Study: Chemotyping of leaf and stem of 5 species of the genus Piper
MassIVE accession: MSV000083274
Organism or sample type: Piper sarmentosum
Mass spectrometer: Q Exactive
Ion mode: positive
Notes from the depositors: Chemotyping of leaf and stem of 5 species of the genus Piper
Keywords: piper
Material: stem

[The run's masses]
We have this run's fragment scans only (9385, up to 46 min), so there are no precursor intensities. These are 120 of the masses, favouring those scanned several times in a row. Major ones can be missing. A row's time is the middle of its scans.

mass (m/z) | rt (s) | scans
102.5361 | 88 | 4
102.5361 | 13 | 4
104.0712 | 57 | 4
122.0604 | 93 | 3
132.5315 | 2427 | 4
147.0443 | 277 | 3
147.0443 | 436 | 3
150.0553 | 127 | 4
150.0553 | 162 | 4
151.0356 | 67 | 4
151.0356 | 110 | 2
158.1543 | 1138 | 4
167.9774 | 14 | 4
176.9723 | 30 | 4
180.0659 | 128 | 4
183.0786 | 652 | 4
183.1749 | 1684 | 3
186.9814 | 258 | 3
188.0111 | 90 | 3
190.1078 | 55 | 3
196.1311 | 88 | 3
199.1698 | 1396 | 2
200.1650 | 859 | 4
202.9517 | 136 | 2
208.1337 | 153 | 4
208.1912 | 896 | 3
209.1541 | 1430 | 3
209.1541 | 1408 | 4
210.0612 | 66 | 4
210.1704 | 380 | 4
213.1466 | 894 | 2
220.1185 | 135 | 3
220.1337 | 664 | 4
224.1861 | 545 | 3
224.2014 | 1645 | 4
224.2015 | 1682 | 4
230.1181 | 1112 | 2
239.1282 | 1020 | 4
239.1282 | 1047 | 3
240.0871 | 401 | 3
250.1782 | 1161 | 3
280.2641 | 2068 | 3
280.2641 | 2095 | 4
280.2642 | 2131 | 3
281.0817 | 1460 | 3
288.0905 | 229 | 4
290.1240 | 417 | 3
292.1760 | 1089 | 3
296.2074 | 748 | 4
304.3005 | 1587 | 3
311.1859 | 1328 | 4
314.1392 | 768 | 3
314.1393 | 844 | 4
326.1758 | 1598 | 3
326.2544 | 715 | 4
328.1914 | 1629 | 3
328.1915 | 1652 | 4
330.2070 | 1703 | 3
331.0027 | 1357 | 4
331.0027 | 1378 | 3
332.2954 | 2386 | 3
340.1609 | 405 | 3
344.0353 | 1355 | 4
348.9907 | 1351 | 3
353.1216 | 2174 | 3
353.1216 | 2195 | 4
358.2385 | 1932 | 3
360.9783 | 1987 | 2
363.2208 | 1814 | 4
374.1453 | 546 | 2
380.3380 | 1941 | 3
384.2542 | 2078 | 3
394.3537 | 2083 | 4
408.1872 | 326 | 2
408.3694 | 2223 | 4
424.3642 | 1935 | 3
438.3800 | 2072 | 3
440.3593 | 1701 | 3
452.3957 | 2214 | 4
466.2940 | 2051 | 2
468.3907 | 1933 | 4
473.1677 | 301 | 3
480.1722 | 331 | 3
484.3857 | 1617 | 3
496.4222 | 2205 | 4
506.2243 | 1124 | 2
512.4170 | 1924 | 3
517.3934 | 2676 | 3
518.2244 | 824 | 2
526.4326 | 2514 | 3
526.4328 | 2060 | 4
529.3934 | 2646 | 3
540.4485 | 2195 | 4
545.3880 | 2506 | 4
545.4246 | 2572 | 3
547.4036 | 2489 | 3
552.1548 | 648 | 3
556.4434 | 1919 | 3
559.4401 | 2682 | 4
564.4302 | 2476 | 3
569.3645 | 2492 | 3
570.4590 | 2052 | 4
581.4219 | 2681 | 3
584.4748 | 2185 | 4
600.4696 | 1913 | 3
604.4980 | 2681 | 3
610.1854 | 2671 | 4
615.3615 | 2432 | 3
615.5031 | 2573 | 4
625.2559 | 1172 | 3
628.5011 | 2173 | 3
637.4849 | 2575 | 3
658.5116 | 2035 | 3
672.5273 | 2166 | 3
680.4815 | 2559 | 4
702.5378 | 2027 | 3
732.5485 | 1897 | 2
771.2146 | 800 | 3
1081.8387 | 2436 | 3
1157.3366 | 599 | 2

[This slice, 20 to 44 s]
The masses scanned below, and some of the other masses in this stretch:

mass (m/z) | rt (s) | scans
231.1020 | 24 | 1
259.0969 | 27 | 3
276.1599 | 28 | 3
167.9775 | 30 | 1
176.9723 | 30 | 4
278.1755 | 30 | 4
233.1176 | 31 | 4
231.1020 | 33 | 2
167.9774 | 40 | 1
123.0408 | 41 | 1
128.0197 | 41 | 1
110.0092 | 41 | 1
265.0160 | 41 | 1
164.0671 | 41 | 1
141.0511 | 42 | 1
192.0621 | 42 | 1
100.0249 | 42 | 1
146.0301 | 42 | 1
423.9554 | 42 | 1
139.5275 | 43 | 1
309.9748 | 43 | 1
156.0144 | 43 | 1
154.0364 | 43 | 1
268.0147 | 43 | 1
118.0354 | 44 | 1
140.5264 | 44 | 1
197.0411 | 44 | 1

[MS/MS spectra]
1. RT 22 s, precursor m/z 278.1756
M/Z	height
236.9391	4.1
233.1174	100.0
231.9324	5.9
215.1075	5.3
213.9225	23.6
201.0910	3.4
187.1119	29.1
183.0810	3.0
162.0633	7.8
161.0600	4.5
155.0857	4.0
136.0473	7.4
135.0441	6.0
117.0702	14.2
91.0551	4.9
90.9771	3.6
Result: Composition C16H24NO3+; not identified further. Confidence 0.99.
Peak assignments: m/z 91.0551 C7H7+; m/z 117.0702 C9H9+; m/z 135.0441 C8H7O2+; m/z 161.0600 C10H9O2+; m/z 187.1119 C13H15O+ loss of C3H9NO2; m/z 215.1075 C14H15O2+; m/z 233.1174 C14H17O3+ loss of C2H7N

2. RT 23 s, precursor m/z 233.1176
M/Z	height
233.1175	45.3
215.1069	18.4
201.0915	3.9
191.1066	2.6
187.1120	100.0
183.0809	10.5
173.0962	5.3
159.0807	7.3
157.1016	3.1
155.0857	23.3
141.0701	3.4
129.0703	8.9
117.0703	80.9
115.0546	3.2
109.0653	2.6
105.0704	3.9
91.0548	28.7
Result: Neutral formula C14H16O3 ([M+H]+); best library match Dihydrokavain, SMILES COC1=CC(=O)OC(CCc2ccccc2)C1.
Peak assignments: m/z 91.0548 C7H7+ benzyl/tropylium; m/z 105.0704 C8H9+ (piece *CCc1ccccc1); m/z 109.0653 C7H9O+; m/z 115.0546 C9H7+; m/z 117.0703 C9H9+; m/z 129.0703 C10H9+; m/z 141.0701 C11H9+ loss of C3H8O3; m/z 155.0857 C12H11+ loss of C2H6O3; m/z 157.1016 C12H13+ loss of C2H4O3; m/z 159.0807 C11H11O+ loss of C3H6O2; m/z 173.0962 C12H13O+ loss of C2H4O2; m/z 183.0809 C13H11O+; m/z 187.1120 C13H15O+ loss of CH2O2; m/z 191.1066 C12H15O2+ loss of C2H2O; m/z 201.0915 C13H13O2+ loss of CH4O; m/z 215.1069 C14H15O2+ loss of H2O; m/z 233.1175 C14H17O3+ precursor

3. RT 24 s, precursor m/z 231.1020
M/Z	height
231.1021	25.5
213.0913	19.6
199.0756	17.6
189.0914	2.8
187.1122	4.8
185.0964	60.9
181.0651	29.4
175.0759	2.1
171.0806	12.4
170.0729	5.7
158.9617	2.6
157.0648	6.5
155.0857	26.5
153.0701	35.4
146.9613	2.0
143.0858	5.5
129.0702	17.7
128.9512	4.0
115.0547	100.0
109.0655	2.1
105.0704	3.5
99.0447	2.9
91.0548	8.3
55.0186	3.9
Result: [M+H]+ of Kawain (C14H14O3); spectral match. COC1=CC(=O)OC(C=Cc2ccccc2)C1 Stereochemistry is not determined.
Peak assignments: m/z 55.0186 C3H3O+; m/z 91.0548 C7H7+ benzyl/tropylium; m/z 99.0447 C5H7O2+; m/z 109.0655 C7H9O+; m/z 115.0547 C9H7+; m/z 129.0702 C10H9+; m/z 143.0858 C11H11+ loss of C3H4O3; m/z 153.0701 C12H9+ loss of C2H6O3; m/z 155.0857 C12H11+ loss of C2H4O3; m/z 157.0648 C11H9O+ loss of C3H6O2; m/z 171.0806 C12H11O+ loss of C2H4O2; m/z 175.0759 C11H11O2+ loss of C3H4O; m/z 181.0651 C13H9O+; m/z 185.0964 C13H13O+ loss of CH2O2; m/z 187.1122 C13H15O+ loss of CO2; m/z 189.0914 C12H13O2+ loss of C2H2O; m/z 199.0756 C13H11O2+ loss of CH4O; m/z 213.0913 C14H13O2+ loss of H2O; m/z 231.1021 C14H15O3+ precursor

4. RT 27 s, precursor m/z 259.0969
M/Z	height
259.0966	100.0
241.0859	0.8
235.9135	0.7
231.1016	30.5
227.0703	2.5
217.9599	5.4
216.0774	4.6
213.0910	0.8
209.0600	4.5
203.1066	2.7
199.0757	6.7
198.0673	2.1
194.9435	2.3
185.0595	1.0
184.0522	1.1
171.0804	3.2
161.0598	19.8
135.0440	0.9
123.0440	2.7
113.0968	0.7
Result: C15H14O4, seen as [M+H]+. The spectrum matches Yangonin, COc1ccc(C=Cc2cc(OC)cc(=O)o2)cc1 (MSI level 2). Isomers are not excluded.
Peak assignments: m/z 123.0440 C7H7O2+; m/z 135.0440 C8H7O2+; m/z 161.0598 C10H9O2+ loss of C5H6O2; m/z 171.0804 C12H11O+ loss of C3H4O3; m/z 185.0595 C12H9O2+ loss of C3H6O2; m/z 199.0757 C13H11O2+ loss of C2H4O2; m/z 203.1066 C13H15O2+ loss of C2O2; m/z 209.0600 C14H9O2+; m/z 213.0910 C14H13O2+ loss of CH2O2; m/z 227.0703 C14H11O3+ loss of CH4O; m/z 231.1016 C14H15O3+ loss of CO; m/z 241.0859 C15H13O3+ loss of H2O; m/z 259.0966 C15H15O4+ precursor

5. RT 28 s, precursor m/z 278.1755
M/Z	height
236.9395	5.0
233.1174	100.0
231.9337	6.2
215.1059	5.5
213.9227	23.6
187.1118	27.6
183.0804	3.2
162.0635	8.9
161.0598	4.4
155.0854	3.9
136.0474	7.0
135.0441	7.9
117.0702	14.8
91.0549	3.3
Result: Composition C16H24NO3+; not identified further. Confidence 0.99.
Peak assignments: m/z 117.0702 C9H9+; m/z 135.0441 C8H7O2+; m/z 161.0598 C10H9O2+; m/z 187.1118 C13H15O+ loss of C3H9NO2; m/z 233.1174 C14H17O3+ loss of C2H7N

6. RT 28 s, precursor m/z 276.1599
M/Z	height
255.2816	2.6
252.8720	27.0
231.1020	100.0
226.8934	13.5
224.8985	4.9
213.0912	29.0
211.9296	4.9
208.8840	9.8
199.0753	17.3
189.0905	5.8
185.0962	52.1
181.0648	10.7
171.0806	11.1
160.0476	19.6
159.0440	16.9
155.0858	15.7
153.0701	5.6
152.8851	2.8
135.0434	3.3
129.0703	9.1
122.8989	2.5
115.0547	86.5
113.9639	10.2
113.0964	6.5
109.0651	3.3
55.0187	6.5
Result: Composition C16H22NO3+; not identified further. Confidence 0.99.
Peak assignments: m/z 55.0187 C3H3O+; m/z 113.0964 C7H13O+; m/z 115.0547 C9H7+; m/z 129.0703 C10H9+; m/z 155.0858 C12H11+; m/z 159.0440 C10H7O2+; m/z 171.0806 C12H11O+; m/z 181.0648 C13H9O+; m/z 185.0962 C13H13O+ loss of C3H9NO2; m/z 189.0905 C12H13O2+ loss of C4H9NO; m/z 199.0753 C13H11O2+; m/z 213.0912 C14H13O2+; m/z 231.1020 C14H15O3+ loss of C2H7N

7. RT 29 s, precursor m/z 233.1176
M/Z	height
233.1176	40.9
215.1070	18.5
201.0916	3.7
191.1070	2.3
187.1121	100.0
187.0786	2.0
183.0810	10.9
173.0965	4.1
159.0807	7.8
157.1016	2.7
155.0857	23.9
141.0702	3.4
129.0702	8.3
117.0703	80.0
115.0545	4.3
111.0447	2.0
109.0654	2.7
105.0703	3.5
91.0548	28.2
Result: [M+H]+ of Dihydrokavain (C14H16O3); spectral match. O(C)C1=CC(=O)OC(CCc2ccccc2)C1 Regioisomers cannot be ruled out by MS2.
Peak assignments: m/z 91.0548 C7H7+ benzyl/tropylium; m/z 105.0703 C8H9+ (piece *CCc1ccccc1); m/z 109.0654 C7H9O+; m/z 111.0447 C6H7O2+; m/z 115.0545 C9H7+; m/z 117.0703 C9H9+; m/z 129.0702 C10H9+; m/z 141.0702 C11H9+ loss of C3H8O3; m/z 155.0857 C12H11+ loss of C2H6O3; m/z 157.1016 C12H13+ loss of C2H4O3; m/z 159.0807 C11H11O+ loss of C3H6O2; m/z 173.0965 C12H13O+ loss of C2H4O2; m/z 183.0810 C13H11O+; m/z 187.1121 C13H15O+ loss of CH2O2; m/z 191.1070 C12H15O2+ loss of C2H2O; m/z 201.0916 C13H13O2+ loss of CH4O; m/z 215.1070 C14H15O2+ loss of H2O; m/z 233.1176 C14H17O3+ precursor

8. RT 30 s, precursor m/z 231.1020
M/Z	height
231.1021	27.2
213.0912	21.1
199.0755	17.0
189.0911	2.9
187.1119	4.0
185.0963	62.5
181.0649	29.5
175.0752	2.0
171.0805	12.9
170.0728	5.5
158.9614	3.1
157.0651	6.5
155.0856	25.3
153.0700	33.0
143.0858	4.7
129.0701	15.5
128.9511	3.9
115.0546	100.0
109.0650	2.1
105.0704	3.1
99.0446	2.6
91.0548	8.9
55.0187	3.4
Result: Level 2: Kawain | C14H14O3 | [M+H]+ | O1C(=O)C=C(OC)CC1C=Cc1ccccc1.
Peak assignments: m/z 55.0187 C3H3O+; m/z 91.0548 C7H7+ benzyl/tropylium; m/z 99.0446 C5H7O2+; m/z 109.0650 C7H9O+; m/z 115.0546 C9H7+; m/z 129.0701 C10H9+; m/z 143.0858 C11H11+ loss of C3H4O3; m/z 153.0700 C12H9+ loss of C2H6O3; m/z 155.0856 C12H11+ loss of C2H4O3; m/z 157.0651 C11H9O+ loss of C3H6O2; m/z 171.0805 C12H11O+ loss of C2H4O2; m/z 175.0752 C11H11O2+ loss of C3H4O; m/z 181.0649 C13H9O+; m/z 185.0963 C13H13O+ loss of CH2O2; m/z 187.1119 C13H15O+ loss of CO2; m/z 189.0911 C12H13O2+ loss of C2H2O; m/z 199.0755 C13H11O2+ loss of CH4O; m/z 213.0912 C14H13O2+ loss of H2O; m/z 231.1021 C14H15O3+ precursor

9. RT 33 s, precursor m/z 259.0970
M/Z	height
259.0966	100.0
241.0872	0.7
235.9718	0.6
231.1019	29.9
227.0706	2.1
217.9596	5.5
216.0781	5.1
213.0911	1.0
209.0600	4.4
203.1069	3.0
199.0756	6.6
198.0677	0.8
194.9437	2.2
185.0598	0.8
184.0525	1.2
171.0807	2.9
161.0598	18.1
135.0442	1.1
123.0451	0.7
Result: [M+H]+ of Yangonin (C15H14O4); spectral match. COc1ccc(C=Cc2cc(OC)cc(=O)o2)cc1.
Peak assignments: m/z 123.0451 C7H7O2+; m/z 135.0442 C8H7O2+; m/z 161.0598 C10H9O2+ loss of C5H6O2; m/z 171.0807 C12H11O+ loss of C3H4O3; m/z 185.0598 C12H9O2+ loss of C3H6O2; m/z 199.0756 C13H11O2+ loss of C2H4O2; m/z 203.1069 C13H15O2+ loss of C2O2; m/z 209.0600 C14H9O2+; m/z 213.0911 C14H13O2+ loss of CH2O2; m/z 216.0781 C13H12O3+•; m/z 227.0706 C14H11O3+ loss of CH4O; m/z 231.1019 C14H15O3+ loss of CO; m/z 241.0872 C15H13O3+ loss of H2O; m/z 259.0966 C15H15O4+ precursor

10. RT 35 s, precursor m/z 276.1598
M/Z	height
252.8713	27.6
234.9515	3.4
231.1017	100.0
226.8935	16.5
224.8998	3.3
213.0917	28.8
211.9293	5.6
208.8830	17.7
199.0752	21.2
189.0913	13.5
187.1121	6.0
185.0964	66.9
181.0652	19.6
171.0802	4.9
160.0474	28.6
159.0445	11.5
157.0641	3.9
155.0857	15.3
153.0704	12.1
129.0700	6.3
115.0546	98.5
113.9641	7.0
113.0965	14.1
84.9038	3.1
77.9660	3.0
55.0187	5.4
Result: Composition C16H22NO3+; not identified further. Confidence 0.99.
Peak assignments: m/z 55.0187 C3H3O+; m/z 113.0965 C7H13O+; m/z 115.0546 C9H7+; m/z 129.0700 C10H9+; m/z 155.0857 C12H11+; m/z 159.0445 C10H7O2+; m/z 171.0802 C12H11O+; m/z 181.0652 C13H9O+; m/z 185.0964 C13H13O+ loss of C3H9NO2; m/z 187.1121 C13H15O+ loss of C3H7NO2; m/z 189.0913 C12H13O2+ loss of C4H9NO; m/z 199.0752 C13H11O2+; m/z 213.0917 C14H13O2+; m/z 231.1017 C14H15O3+ loss of C2H7N

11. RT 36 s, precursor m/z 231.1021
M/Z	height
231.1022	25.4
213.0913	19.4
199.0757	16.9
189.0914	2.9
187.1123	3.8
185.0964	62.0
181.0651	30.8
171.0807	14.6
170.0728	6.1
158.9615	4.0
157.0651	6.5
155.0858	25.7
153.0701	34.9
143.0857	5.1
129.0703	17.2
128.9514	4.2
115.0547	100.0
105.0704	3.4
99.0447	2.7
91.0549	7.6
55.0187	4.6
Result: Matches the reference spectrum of Kawain. Formula C14H14O3, ion [M+H]+, structure c1ccc(C=CC2CC(OC)=CC(=O)O2)cc1. No standard was run, so an isomer is possible.
Peak assignments: m/z 55.0187 C3H3O+; m/z 91.0549 C7H7+ benzyl/tropylium; m/z 99.0447 C5H7O2+; m/z 115.0547 C9H7+; m/z 129.0703 C10H9+; m/z 143.0857 C11H11+ loss of C3H4O3; m/z 153.0701 C12H9+ loss of C2H6O3; m/z 155.0858 C12H11+ loss of C2H4O3; m/z 157.0651 C11H9O+ loss of C3H6O2; m/z 171.0807 C12H11O+ loss of C2H4O2; m/z 181.0651 C13H9O+; m/z 185.0964 C13H13O+ loss of CH2O2; m/z 187.1123 C13H15O+ loss of CO2; m/z 189.0914 C12H13O2+ loss of C2H2O; m/z 199.0757 C13H11O2+ loss of CH4O; m/z 213.0913 C14H13O2+ loss of H2O; m/z 231.1022 C14H15O3+ precursor

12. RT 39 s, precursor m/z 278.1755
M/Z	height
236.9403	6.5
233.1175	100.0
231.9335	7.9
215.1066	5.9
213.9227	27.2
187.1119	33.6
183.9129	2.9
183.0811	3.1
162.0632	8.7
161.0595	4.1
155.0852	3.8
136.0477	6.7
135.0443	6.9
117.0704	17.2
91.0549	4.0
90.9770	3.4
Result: Composition C16H24NO3+; not identified further. Confidence 0.99.
Peak assignments: m/z 91.0549 C7H7+; m/z 117.0704 C9H9+; m/z 135.0443 C8H7O2+; m/z 161.0595 C10H9O2+; m/z 187.1119 C13H15O+ loss of C3H9NO2; m/z 215.1066 C14H15O2+; m/z 233.1175 C14H17O3+ loss of C2H7N

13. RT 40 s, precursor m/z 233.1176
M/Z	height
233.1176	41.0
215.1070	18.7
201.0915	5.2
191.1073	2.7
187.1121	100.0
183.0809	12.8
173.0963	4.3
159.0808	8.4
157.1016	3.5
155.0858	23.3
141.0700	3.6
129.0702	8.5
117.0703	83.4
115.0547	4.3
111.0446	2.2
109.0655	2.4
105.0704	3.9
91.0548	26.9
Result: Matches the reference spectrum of Dihydrokavain. Formula C14H16O3, ion [M+H]+, structure COC1=CC(=O)OC(CCc2ccccc2)C1. Regioisomers cannot be ruled out by MS2.
Peak assignments: m/z 91.0548 C7H7+ benzyl/tropylium; m/z 105.0704 C8H9+ (piece *CCc1ccccc1); m/z 109.0655 C7H9O+; m/z 111.0446 C6H7O2+; m/z 115.0547 C9H7+; m/z 117.0703 C9H9+; m/z 129.0702 C10H9+; m/z 141.0700 C11H9+ loss of C3H8O3; m/z 155.0858 C12H11+ loss of C2H6O3; m/z 157.1016 C12H13+ loss of C2H4O3; m/z 159.0808 C11H11O+ loss of C3H6O2; m/z 173.0963 C12H13O+ loss of C2H4O2; m/z 183.0809 C13H11O+; m/z 187.1121 C13H15O+ loss of CH2O2; m/z 191.1073 C12H15O2+ loss of C2H2O; m/z 201.0915 C13H13O2+ loss of CH4O; m/z 215.1070 C14H15O2+ loss of H2O; m/z 233.1176 C14H17O3+ precursor

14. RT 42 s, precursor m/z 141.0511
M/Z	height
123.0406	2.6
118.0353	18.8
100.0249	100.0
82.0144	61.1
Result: Likely magnesium adduct ion: MgC4H9N2O2+. Confidence 0.66.

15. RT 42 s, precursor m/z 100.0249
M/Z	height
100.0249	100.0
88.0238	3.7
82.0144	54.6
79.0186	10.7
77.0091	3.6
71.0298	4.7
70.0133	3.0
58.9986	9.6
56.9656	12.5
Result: Likely magnesium adduct ion: MgC2H6NO2+. Confidence 0.65.

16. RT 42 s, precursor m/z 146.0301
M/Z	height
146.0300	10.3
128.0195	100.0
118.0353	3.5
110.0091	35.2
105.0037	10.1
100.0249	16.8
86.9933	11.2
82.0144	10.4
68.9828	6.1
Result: Likely magnesium adduct ion: MgC3H8NO4+. Confidence 0.95.

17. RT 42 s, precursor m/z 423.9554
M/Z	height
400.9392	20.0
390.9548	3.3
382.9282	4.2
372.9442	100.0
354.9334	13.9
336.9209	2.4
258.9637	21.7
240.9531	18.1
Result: Reads as inorganic or metal-containing ion. Confidence 0.80.

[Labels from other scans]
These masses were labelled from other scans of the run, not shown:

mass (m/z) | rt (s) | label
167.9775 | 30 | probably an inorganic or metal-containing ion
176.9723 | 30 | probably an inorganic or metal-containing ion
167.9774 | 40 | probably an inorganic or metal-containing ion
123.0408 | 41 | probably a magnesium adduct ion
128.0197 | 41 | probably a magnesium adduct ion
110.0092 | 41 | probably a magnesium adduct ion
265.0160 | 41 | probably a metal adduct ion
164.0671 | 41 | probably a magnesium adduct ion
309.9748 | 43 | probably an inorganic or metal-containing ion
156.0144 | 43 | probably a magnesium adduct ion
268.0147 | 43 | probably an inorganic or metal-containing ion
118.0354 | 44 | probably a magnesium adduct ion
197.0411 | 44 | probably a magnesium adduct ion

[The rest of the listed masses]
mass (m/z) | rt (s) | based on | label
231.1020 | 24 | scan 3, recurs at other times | putatively Kawain, C14H14O3 [M+H]+ (perhaps background, or a peak's tail)
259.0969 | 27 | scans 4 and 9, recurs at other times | putatively Yangonin, C15H14O4 [M+H]+ (perhaps background, or a peak's tail)
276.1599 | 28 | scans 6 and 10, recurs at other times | C16H22NO3+ (perhaps background, or a peak's tail)
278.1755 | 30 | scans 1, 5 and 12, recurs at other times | C16H24NO3+ (perhaps background, or a peak's tail)
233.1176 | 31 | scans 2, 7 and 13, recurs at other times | putatively Dihydrokavain, C14H16O3 [M+H]+ (perhaps background, or a peak's tail)
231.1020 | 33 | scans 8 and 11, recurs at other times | putatively Kawain, C14H14O3 [M+H]+ (perhaps background, or a peak's tail)
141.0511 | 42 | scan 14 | probably a magnesium adduct ion
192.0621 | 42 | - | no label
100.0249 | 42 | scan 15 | probably a magnesium adduct ion
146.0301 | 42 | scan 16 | probably a magnesium adduct ion
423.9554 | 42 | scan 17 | probably an inorganic or metal-containing ion
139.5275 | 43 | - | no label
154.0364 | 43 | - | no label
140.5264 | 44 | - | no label